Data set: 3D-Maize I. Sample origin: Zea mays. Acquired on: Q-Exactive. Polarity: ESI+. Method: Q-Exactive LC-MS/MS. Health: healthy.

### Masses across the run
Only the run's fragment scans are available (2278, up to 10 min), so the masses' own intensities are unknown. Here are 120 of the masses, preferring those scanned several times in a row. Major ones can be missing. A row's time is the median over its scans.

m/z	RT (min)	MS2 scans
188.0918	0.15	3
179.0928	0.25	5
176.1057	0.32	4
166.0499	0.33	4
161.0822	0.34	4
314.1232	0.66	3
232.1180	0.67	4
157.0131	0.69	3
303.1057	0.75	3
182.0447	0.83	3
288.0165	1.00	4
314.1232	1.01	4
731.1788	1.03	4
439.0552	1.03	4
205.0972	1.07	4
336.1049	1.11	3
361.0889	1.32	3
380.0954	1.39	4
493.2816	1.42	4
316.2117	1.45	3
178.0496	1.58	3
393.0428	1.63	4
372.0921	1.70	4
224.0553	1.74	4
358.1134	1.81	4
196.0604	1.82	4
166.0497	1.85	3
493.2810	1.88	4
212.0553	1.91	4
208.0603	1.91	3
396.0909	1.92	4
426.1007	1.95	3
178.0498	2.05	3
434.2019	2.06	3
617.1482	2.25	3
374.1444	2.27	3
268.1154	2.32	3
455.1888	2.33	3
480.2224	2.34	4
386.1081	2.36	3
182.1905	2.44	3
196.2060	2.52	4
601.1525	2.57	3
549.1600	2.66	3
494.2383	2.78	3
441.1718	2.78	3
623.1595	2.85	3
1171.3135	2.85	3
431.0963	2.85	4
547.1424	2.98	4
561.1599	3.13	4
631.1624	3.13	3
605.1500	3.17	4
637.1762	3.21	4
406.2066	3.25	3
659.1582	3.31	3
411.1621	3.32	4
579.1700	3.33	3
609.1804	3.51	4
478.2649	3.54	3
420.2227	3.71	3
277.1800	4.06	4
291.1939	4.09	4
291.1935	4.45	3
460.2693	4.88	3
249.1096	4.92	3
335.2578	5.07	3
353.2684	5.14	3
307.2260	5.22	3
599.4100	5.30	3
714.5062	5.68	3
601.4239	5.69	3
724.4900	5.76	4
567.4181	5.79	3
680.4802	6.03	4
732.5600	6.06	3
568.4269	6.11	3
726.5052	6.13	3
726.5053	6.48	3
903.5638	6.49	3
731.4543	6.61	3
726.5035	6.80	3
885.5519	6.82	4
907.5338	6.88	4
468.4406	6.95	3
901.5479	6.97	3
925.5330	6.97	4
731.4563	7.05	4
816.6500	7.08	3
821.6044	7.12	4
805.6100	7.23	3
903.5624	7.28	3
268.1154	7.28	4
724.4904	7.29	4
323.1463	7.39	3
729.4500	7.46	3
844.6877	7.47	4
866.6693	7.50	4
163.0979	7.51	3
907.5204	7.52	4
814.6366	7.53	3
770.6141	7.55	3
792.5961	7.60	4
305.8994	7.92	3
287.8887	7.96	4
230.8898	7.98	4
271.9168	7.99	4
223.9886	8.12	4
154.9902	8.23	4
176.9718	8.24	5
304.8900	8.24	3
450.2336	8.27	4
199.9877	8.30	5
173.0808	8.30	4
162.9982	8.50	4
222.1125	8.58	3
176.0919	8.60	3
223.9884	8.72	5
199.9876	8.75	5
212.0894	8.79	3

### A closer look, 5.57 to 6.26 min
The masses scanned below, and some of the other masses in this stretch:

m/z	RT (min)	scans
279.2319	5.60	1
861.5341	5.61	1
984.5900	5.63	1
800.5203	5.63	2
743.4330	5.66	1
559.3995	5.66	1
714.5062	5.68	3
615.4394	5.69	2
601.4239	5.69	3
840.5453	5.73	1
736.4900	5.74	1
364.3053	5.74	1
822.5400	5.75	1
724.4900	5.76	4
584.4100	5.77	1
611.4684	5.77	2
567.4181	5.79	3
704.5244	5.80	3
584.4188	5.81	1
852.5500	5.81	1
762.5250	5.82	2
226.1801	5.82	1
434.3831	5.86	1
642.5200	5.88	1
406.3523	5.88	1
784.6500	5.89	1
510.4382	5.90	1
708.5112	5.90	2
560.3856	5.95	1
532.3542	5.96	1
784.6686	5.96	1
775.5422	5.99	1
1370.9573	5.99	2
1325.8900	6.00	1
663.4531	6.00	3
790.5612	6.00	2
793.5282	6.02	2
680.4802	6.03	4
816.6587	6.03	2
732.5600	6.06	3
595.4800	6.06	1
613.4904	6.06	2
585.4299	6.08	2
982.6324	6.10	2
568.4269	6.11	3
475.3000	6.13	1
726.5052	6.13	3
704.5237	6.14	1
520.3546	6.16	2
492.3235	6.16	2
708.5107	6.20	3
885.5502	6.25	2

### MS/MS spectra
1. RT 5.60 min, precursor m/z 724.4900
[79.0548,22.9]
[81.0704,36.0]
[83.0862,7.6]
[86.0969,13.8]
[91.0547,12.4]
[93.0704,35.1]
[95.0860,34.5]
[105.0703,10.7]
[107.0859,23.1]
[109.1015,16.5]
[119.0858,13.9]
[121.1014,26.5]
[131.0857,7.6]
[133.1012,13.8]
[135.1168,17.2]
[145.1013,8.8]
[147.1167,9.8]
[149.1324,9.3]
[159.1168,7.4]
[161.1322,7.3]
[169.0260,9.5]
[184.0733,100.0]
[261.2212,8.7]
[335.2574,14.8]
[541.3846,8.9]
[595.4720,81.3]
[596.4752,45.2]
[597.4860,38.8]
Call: Ion formula probably C40H71NO8P+.
Assigned peaks:
79.0548 = C6H7+
81.0704 = C6H9+
83.0862 = C6H11+
86.0969 = C5H12N+
91.0547 = C7H7+
93.0704 = C7H9+
95.0860 = C7H11+
105.0703 = C8H9+
107.0859 = C8H11+
109.1015 = C8H13+
119.0858 = C9H11+
131.0857 = C10H11+
133.1012 = C10H13+
135.1168 = C10H15+
145.1013 = C11H13+
147.1167 = C11H15+
149.1324 = C11H17+
159.1168 = C12H15+
161.1322 = C12H17+
169.0260 = C4H10O5P+
184.0733 = C5H15NO4P+
261.2212 = C18H29O+
335.2574 = C21H35O3+
541.3846 = C27H58O8P+
597.4860 = C39H65O4+

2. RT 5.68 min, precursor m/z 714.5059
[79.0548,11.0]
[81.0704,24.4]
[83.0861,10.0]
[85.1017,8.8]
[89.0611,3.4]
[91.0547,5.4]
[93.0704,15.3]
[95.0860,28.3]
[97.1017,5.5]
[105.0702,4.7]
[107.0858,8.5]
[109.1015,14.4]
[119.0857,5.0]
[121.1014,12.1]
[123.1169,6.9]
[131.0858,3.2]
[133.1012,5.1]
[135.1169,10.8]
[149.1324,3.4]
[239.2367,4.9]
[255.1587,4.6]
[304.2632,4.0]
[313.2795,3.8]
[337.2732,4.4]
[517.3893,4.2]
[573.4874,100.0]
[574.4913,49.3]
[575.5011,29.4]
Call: PE 34:3, C39H72NO8P, [M+H]+; phosphatidylethanolamine by its class-specific fragments.
Assigned peaks:
79.0548 = C6H7+
81.0704 = C6H9+
83.0861 = C6H11+
85.1017 = C6H13+
91.0547 = C7H7+
93.0704 = C7H9+
95.0860 = C7H11+
97.1017 = C7H13+
105.0702 = C8H9+
107.0858 = C8H11+
109.1015 = C8H13+
119.0857 = C9H11+
123.1169 = C9H15+
133.1012 = C10H13+
135.1169 = C10H15+
239.2367 = C16H31O+
255.1587 = C14H23O4+
337.2732 = C21H37O3+
517.3893 = C32H53O5+
573.4874 = C37H65O4+
575.5011 = C37H67O4+

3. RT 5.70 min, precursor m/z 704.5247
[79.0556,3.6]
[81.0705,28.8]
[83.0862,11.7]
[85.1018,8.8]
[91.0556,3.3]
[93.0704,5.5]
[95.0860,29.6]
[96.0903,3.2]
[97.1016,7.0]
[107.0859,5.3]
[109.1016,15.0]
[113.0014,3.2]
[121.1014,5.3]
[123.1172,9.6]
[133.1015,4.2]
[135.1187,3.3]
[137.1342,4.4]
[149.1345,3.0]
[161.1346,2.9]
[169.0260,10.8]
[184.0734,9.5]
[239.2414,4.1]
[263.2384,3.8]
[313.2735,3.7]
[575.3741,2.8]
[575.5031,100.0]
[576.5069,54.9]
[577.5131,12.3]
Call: C38H75NO8P+; most likely C38H71O8P as [M+NH4]+. No structure assigned. Likely class: Glycerophospholipids.
Assigned peaks:
81.0705 = C6H9+
83.0862 = C6H11+
85.1018 = C6H13+
93.0704 = C7H9+
95.0860 = C7H11+
97.1016 = C7H13+
107.0859 = C8H11+
109.1016 = C8H13+
123.1172 = C9H15+
133.1015 = C10H13+
169.0260 = C4H10O5P+
184.0734 = C5H15NO4P+
575.5031 = C37H67O4+

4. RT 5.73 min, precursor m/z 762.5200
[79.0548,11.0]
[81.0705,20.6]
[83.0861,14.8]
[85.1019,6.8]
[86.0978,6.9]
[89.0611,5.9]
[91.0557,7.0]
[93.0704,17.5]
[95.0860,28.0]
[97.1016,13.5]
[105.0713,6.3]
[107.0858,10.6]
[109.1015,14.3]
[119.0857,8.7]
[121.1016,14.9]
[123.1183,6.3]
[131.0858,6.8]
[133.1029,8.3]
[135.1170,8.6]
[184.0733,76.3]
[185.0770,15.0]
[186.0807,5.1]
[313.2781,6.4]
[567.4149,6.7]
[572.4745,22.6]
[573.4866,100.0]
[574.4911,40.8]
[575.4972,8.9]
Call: Low-mass fragments fit 135.1170 C10H15+, 131.0858 C10H11+, 119.0857 C9H11+, 109.1015 C8H13+, 107.0858 C8H11+, 97.1016 C7H13+, 95.0860 C7H11+, 93.0704 C7H9+, 85.1019 C6H13+, 83.0861 C6H11+, 81.0705 C6H9+, 79.0548 C6H7+.

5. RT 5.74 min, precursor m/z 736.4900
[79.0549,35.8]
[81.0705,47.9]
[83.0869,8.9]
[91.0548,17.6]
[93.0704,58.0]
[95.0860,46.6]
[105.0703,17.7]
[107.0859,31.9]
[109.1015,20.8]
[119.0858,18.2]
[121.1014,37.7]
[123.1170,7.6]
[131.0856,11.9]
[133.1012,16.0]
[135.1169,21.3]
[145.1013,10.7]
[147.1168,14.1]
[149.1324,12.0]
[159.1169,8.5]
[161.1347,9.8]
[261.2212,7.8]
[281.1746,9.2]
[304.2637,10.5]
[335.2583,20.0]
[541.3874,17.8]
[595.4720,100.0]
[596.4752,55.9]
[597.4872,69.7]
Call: Comes out with scan 2, and the two masses fit one molecule, C39H72NO8P, as [M+H]+ there and [M+Na]+ here. Probably PE 34:3, C39H72NO8P, as [M+Na]+. Another ion of the same compound would help confirm this.
Assigned peaks:
79.0549 = C6H7+
81.0705 = C6H9+
91.0548 = C7H7+
93.0704 = C7H9+
95.0860 = C7H11+
105.0703 = C8H9+
107.0859 = C8H11+
109.1015 = C8H13+
119.0858 = C9H11+
123.1170 = C9H15+
131.0856 = C10H11+
133.1012 = C10H13+
135.1169 = C10H15+
145.1013 = C11H13+
147.1168 = C11H15+
149.1324 = C11H17+
159.1169 = C12H15+
261.2212 = C18H29O+
281.1746 = C16H25O4+
304.2637 = C20H34NO+
335.2583 = C21H35O3+

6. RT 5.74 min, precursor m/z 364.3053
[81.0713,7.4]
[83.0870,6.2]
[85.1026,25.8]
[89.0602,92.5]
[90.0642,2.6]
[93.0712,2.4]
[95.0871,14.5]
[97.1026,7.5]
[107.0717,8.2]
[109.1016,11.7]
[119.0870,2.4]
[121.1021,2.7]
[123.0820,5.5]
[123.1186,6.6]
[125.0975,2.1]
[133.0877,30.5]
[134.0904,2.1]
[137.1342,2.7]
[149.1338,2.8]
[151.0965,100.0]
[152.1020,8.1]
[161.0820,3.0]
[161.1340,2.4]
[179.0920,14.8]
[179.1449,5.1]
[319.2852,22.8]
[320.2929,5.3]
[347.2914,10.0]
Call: Neutral losses: CH3NO to 319.2852. Low-mass fragments fit 109.1016 C8H13+, 89.0602 C4H9O2+. Commonly read as 89.0602 (polyethylene glycol unit), though other structures fit.

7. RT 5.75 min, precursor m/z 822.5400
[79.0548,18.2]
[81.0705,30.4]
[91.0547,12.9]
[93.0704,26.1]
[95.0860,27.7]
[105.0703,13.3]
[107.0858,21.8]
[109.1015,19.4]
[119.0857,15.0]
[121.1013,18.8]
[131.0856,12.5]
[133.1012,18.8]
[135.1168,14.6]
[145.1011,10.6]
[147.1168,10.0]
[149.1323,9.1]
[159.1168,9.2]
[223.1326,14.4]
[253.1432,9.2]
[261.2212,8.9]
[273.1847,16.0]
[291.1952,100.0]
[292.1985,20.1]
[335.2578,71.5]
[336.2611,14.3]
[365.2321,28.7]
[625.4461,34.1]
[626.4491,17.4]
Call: C45H76NO12+; most likely C45H72O12 as [M+NH4]+. No structure assigned.
Assigned peaks:
79.0548 = C6H7+
81.0705 = C6H9+
91.0547 = C7H7+
93.0704 = C7H9+
95.0860 = C7H11+
105.0703 = C8H9+
107.0858 = C8H11+
109.1015 = C8H13+
119.0857 = C9H11+
131.0856 = C10H11+
133.1012 = C10H13+
135.1168 = C10H15+
145.1011 = C11H13+
147.1168 = C11H15+
149.1323 = C11H17+
159.1168 = C12H15+
223.1326 = C13H19O3+
253.1432 = C14H21O4+
261.2212 = C18H29O+
273.1847 = C18H25O2+
291.1952 = C18H27O3+
335.2578 = C21H35O3+
365.2321 = C21H33O5+
625.4461 = C39H61O6+
626.4491 = C31H64NO11+

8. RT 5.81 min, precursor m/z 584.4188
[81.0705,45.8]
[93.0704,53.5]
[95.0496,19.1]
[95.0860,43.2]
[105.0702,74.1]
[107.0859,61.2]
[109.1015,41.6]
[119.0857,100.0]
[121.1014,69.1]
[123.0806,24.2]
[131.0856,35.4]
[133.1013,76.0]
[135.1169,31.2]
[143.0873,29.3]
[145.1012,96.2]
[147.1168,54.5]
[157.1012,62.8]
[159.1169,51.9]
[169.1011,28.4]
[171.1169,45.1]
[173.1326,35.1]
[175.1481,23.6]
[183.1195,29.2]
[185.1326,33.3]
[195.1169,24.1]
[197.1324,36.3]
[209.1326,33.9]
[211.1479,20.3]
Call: Level 3: related to the [M+NH4]+ ion of alisol A 24-acetate, CC(=O)OC(C(O)CC(C)C1=C2CC(O)C3C4(C)CCC(=O)C(C)(C)C4CCC3(C)C2(C)CC1)C(C)(C)O, with +H2O2 (+34.0055 Da). Ion C32H58NO8+, neutral C32H54O8. The link is tentative.
Assigned peaks:
81.0705 = C6H9+
93.0704 = C7H9+
95.0860 = C7H11+
105.0702 = C8H9+
107.0859 = C8H11+
109.1015 = C8H13+
119.0857 = C9H11+
123.0806 = C8H11O+
131.0856 = C10H11+
133.1013 = C10H13+
135.1169 = C10H15+
145.1012 = C11H13+
147.1168 = C11H15+
157.1012 = C12H13+
159.1169 = C12H15+
171.1169 = C13H15+
173.1326 = C13H17+
175.1481 = C13H19+
185.1326 = C14H17+

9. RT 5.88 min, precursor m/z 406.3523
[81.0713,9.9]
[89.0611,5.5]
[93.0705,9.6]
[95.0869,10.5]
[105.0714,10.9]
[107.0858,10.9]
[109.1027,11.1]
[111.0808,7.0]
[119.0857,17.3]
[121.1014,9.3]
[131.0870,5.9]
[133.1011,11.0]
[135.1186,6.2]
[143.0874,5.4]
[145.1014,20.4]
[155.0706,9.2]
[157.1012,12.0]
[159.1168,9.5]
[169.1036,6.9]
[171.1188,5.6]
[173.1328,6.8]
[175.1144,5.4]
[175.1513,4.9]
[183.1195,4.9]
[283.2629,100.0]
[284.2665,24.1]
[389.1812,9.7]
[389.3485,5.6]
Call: Low-mass fragments fit 173.1328 C13H17+, 159.1168 C12H15+, 157.1012 C12H13+, 155.0706 C8H11O3+, 145.1014 C11H13+, 133.1011 C10H13+, 119.0857 C9H11+, 111.0808 C7H11O+, 107.0858 C8H11+, 93.0705 C7H9+. Formula candidates: C22H48NO5+ 0.08.

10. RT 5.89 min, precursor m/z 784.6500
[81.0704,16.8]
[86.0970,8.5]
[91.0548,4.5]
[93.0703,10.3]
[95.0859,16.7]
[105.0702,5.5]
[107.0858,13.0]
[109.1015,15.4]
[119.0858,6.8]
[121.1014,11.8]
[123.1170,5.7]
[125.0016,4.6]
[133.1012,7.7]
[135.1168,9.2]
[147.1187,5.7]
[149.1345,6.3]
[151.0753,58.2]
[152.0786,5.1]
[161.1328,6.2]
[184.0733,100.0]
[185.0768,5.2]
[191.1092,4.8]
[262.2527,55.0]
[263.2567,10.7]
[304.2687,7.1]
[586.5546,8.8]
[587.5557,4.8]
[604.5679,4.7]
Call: Low-mass fragments fit 161.1328 C12H17+, 135.1168 C10H15+, 133.1012 C10H13+, 123.1170 C9H15+, 119.0858 C9H11+, 109.1015 C8H13+, 107.0858 C8H11+, 105.0702 C8H9+, 95.0859 C7H11+, 93.0703 C7H9+, 86.0970 C5H12N+, 81.0704 C6H9+.

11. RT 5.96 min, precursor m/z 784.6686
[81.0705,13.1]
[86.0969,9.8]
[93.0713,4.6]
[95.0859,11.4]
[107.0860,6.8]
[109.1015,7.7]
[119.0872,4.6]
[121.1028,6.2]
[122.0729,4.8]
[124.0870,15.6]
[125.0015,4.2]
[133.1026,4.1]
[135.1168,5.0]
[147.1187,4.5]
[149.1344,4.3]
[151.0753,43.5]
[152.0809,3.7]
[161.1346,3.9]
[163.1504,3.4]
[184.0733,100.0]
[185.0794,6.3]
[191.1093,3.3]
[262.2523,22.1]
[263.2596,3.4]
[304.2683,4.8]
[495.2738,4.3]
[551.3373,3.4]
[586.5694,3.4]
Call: Low-mass fragments fit 124.0870 C6H10N3+, 109.1015 C8H13+, 107.0860 C8H11+, 95.0859 C7H11+, 86.0969 C5H12N+, 81.0705 C6H9+.

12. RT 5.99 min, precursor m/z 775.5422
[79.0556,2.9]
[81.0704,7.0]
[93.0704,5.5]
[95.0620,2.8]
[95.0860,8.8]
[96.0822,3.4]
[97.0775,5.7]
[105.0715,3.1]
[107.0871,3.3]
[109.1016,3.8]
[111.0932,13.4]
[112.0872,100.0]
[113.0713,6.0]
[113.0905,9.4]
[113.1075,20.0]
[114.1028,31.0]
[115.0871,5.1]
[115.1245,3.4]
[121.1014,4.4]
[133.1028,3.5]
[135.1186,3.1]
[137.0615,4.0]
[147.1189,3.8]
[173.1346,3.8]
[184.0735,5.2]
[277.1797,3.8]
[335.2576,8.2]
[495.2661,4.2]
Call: Low-mass fragments fit 115.0871 C5H11N2O+, 113.1075 C6H13N2+, 113.0713 C5H9N2O+, 95.0860 C7H11+, 93.0704 C7H9+, 81.0704 C6H9+.

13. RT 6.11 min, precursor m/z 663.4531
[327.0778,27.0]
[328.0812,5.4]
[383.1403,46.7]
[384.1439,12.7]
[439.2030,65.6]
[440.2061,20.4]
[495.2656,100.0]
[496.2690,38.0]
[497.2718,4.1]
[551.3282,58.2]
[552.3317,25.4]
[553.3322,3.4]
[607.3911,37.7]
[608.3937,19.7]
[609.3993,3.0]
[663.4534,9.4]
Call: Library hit: Tris(2,4-di-tert-butylphenyl)phosphate; C42H63O4P; [M+H]+; CC(C)(C)c1ccc(OP(=O)(Oc2ccc(C(C)(C)C)cc2C(C)(C)C)Oc2ccc(C(C)(C)C)cc2C(C)(C)C)c(C(C)(C)C)c1. Class: Organic phosphoric acids and derivatives.
Assigned peaks:
327.0778 = C18H16O4P+
383.1403 = C22H24O4P+
439.2030 = C26H32O4P+
495.2656 = C30H40O4P+
551.3282 = C34H48O4P+
607.3911 = C38H56O4P+ loss of C4H8
663.4534 = C42H64O4P+ (precursor)

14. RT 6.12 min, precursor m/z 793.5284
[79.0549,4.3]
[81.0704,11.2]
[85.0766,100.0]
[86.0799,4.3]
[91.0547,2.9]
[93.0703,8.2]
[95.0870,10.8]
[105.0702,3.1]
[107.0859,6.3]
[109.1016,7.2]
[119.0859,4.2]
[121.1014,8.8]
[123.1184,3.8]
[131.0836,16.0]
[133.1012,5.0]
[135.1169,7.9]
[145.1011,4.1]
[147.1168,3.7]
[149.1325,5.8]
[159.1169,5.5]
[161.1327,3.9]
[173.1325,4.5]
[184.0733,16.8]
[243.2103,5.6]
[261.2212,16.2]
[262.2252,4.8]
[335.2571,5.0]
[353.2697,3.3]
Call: Low-mass fragments fit 159.1169 C12H15+, 149.1325 C11H17+, 135.1169 C10H15+, 133.1012 C10H13+, 109.1016 C8H13+, 107.0859 C8H11+, 93.0703 C7H9+, 85.0766 C4H9N2+, 81.0704 C6H9+.

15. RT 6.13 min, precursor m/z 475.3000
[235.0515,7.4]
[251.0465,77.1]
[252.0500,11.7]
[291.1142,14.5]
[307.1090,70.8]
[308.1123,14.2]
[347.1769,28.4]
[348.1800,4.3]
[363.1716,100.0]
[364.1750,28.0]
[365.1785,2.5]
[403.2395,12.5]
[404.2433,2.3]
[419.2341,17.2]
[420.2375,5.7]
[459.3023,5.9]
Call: C28H44O4P+; most likely C28H43O4P as [M+H]+. No structure assigned. Likely class: Organic phosphoric acids and derivatives.
Assigned peaks:
235.0515 = C12H12O3P+
251.0465 = C12H12O4P+
291.1142 = C16H20O3P+
307.1090 = C16H20O4P+
347.1769 = C20H28O3P+
363.1716 = C20H28O4P+
403.2395 = C24H36O3P+ loss of C4H8O
419.2341 = C24H36O4P+ loss of C4H8

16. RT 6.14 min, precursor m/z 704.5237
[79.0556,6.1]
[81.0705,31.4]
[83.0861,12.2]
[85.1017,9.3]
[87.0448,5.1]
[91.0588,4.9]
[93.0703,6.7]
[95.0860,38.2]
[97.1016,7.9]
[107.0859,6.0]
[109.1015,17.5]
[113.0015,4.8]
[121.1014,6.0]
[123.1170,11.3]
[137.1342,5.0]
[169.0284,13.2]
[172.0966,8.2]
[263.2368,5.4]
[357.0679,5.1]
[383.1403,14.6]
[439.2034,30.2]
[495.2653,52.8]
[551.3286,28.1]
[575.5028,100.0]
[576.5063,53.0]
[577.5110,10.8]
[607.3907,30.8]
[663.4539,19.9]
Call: Tentatively CCCCC=CCC=CCCCCCCCC(=O)OC(COC(=O)CCCCCCCCCCCCCCCC)COP(=O)(O)OC or a related isomer (C38H71O8P, [M+NH4]+). Likely class: Glycerophospholipids.
Assigned peaks:
81.0705 = C6H9+
83.0861 = C6H11+
85.1017 = C6H13+
87.0448 = C4H7O2+
93.0703 = C7H9+
95.0860 = C7H11+
97.1016 = C7H13+
107.0859 = C8H11+
109.1015 = C8H13+
123.1170 = C9H15+
172.0966 = C8H14NO3+
263.2368 = C18H31O+
575.5028 = C37H67O4+

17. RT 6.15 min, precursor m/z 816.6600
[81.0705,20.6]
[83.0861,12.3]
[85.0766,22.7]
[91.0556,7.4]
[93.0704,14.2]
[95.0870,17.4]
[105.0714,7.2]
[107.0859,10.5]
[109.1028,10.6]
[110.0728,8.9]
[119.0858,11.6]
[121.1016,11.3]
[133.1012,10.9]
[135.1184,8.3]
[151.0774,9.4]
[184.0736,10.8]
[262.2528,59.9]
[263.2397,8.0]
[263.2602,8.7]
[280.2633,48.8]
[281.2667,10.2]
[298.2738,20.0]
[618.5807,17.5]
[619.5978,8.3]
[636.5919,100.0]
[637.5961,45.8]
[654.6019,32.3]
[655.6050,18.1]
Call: Tentatively the lipid HexCer 40:1;O4 (C46H89NO10, [M+H]+).
Assigned peaks:
81.0705 = C6H9+
83.0861 = C6H11+
93.0704 = C7H9+
107.0859 = C8H11+
119.0858 = C9H11+
133.1012 = C10H13+
262.2528 = C18H32N+
280.2633 = C18H34NO+
298.2738 = C18H36NO2+
618.5807 = C40H76NO3+
636.5919 = C40H78NO4+
654.6019 = C40H80NO5+
655.6050 = C44H79O3+

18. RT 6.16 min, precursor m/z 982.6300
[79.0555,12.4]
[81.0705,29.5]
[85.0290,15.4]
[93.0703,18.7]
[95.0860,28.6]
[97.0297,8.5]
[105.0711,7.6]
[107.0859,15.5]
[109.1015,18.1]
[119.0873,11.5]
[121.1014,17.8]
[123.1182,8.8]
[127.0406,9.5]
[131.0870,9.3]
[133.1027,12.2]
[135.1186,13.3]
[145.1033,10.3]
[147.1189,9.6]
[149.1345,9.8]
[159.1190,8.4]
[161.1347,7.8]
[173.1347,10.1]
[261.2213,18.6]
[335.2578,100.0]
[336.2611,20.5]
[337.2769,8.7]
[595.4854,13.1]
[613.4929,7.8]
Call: Low-mass fragments fit 109.1015 C8H13+, 107.0859 C8H11+, 95.0860 C7H11+, 93.0703 C7H9+, 85.0290 C4H5O2+, 81.0705 C6H9+.

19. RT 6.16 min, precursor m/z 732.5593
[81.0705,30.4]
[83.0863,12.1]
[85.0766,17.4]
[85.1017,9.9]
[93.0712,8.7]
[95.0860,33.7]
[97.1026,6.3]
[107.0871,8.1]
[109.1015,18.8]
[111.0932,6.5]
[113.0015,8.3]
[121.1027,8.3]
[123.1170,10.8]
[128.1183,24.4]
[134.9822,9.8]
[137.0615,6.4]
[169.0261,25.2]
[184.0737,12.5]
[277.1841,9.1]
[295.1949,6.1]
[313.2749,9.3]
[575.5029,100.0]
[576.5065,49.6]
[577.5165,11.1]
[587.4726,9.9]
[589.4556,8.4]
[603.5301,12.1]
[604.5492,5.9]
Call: Ion formula probably C40H78NO10+. A better scan would help confirm this.
Assigned peaks:
81.0705 = C6H9+
83.0863 = C6H11+
85.1017 = C6H13+
95.0860 = C7H11+
109.1015 = C8H13+
123.1170 = C9H15+
313.2749 = C19H37O3+
575.5029 = C37H67O4+
604.5492 = C35H74NO6+

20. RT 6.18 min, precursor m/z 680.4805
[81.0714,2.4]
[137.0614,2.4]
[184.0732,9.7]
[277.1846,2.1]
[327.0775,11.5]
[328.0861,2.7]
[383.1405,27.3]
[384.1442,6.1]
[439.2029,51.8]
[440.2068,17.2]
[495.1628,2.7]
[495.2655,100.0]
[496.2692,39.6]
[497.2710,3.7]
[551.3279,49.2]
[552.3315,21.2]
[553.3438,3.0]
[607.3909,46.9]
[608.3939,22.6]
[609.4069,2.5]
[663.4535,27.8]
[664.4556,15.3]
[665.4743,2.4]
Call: Elutes with scan 13, and together they fit one molecule, C42H63O4P, as [M+H]+ there and [M+NH4]+ here. Likely Tris(2,4-di-tert-butylphenyl)phosphate, CC(C)(C)c1ccc(OP(=O)(Oc2ccc(C(C)(C)C)cc2C(C)(C)C)Oc2ccc(C(C)(C)C)cc2C(C)(C)C)c(C(C)(C)C)c1 (C42H63O4P, [M+NH4]+). Likely class: Organic phosphoric acids and derivatives.
Chance of each structure for C42H63O4P [M+NH4]+:
Tris(2,4-di-tert-butylphenyl)phosphate, CC(C)(C)c1ccc(OP(=O)(Oc2ccc(C(C)(C)C)cc2C(C)(C)C)Oc2ccc(C(C)(C)C)cc2C(C)(C)C)c(C(C)(C)C)c1 0.85
none of these 0.15
Assigned peaks:
184.0732 = C5H15NO4P+
327.0775 = C18H16O4P+
383.1405 = C22H24O4P+
439.2029 = C26H32O4P+
495.2655 = C30H40O4P+
551.3279 = C34H48O4P+
607.3909 = C38H56O4P+ loss of C4H11N
663.4535 = C42H64O4P+ loss of NH3

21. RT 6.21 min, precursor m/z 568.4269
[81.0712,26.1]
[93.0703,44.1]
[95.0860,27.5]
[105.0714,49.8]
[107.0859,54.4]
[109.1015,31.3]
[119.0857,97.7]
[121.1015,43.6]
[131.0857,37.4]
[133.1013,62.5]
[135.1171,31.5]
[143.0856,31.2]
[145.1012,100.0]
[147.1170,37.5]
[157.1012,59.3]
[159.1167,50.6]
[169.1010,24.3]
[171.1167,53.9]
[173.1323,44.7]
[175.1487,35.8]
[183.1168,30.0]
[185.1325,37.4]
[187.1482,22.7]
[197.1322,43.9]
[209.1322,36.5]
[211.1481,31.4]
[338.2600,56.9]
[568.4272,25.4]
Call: Low-mass fragments fit 173.1323 C13H17+, 171.1167 C13H15+, 169.1010 C13H13+, 159.1167 C12H15+, 157.1012 C12H13+, 147.1170 C11H15+, 145.1012 C11H13+, 143.0856 C11H11+, 135.1171 C10H15+, 133.1013 C10H13+, 131.0857 C10H11+, 119.0857 C9H11+, 109.1015 C8H13+, 107.0859 C8H11+, 95.0860 C7H11+, 93.0703 C7H9+.

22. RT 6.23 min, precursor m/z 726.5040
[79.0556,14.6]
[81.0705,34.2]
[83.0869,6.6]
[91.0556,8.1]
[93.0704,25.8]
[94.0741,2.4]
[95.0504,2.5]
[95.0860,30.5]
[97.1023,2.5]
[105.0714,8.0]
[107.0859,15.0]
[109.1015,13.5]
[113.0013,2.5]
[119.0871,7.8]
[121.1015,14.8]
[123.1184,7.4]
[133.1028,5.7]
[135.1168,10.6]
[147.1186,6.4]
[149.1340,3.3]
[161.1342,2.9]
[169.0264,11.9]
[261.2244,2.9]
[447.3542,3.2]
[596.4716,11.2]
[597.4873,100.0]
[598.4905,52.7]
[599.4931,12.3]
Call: Ion formula probably C38H74NNaO8P+. Another ion of the same compound would help confirm this.
Assigned peaks:
81.0705 = C6H9+
93.0704 = C7H9+
95.0860 = C7H11+
107.0859 = C8H11+
109.1015 = C8H13+
135.1168 = C10H15+

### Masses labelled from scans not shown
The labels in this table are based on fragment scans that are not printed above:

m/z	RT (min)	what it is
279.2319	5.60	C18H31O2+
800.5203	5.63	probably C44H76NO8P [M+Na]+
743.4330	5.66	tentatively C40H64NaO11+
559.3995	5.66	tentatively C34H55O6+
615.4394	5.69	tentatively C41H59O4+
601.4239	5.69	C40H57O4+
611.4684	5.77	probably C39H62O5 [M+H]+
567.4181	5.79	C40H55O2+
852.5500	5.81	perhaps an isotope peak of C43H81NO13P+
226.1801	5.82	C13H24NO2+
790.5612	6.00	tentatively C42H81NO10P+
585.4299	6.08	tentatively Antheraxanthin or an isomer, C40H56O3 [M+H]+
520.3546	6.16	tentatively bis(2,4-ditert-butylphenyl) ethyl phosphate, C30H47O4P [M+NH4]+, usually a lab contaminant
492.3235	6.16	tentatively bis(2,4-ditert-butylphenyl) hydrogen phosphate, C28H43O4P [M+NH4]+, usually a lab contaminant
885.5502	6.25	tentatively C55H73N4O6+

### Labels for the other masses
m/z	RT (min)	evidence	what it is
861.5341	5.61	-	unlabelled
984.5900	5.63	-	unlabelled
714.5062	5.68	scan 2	PE 34:3, C39H72NO8P [M+H]+
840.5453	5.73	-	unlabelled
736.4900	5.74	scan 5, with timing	probably [M+Na]+ of the molecule that gives 714.5062 (PE 34:3)
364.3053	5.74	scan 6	unlabelled
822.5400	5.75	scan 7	probably C45H72O12 [M+NH4]+
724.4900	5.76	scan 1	tentatively C40H71NO8P+
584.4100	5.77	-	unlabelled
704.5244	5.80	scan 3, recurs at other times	probably C38H71O8P [M+NH4]+ (perhaps background, or a peak's tail)
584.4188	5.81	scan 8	probably C32H54O8 [M+NH4]+
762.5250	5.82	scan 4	unlabelled
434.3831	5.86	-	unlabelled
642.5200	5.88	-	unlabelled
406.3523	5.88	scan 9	unlabelled
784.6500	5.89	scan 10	unlabelled
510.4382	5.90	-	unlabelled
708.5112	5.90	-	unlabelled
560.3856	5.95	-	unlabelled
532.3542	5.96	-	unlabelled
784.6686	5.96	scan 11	unlabelled
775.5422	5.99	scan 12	unlabelled
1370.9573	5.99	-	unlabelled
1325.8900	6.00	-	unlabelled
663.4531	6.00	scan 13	putatively Tris(2,4-di-tert-butylphenyl)phosphate, C42H63O4P [M+H]+, usually a lab contaminant
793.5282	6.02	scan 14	unlabelled
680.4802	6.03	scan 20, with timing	probably [M+NH4]+ of the molecule that gives 663.4531 (putatively Tris(2,4-di-tert-butylphenyl)phosphate), usually a lab contaminant
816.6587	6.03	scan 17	tentatively HexCer 40:1;O4, C46H89NO10 [M+H]+
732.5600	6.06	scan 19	tentatively C40H78NO10+
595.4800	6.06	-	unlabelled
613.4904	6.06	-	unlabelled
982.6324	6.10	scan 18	unlabelled
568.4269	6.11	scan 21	unlabelled
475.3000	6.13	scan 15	probably C28H43O4P [M+H]+
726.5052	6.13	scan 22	tentatively C38H74NNaO8P+
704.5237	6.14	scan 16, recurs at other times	tentatively CCCCC=CCC=CCCCCCCCC(=O)OC(COC(=O)CCCCCCCCCCCCCCCC)COP(=O)(O)OC or an isomer, C38H71O8P [M+NH4]+ (perhaps background, or a peak's tail)
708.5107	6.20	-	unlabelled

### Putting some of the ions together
- At 5.68 min, 2 masses probably come from one molecule, PE 34:3 (C39H72NO8P): 714.5062 [M+H]+ and 736.4900 [M+Na]+.
- At 6.00 min, 2 masses probably come from one molecule, putatively Tris(2,4-di-tert-butylphenyl)phosphate (C42H63O4P), usually a lab contaminant: 663.4531 [M+H]+ and 680.4802 [M+NH4]+.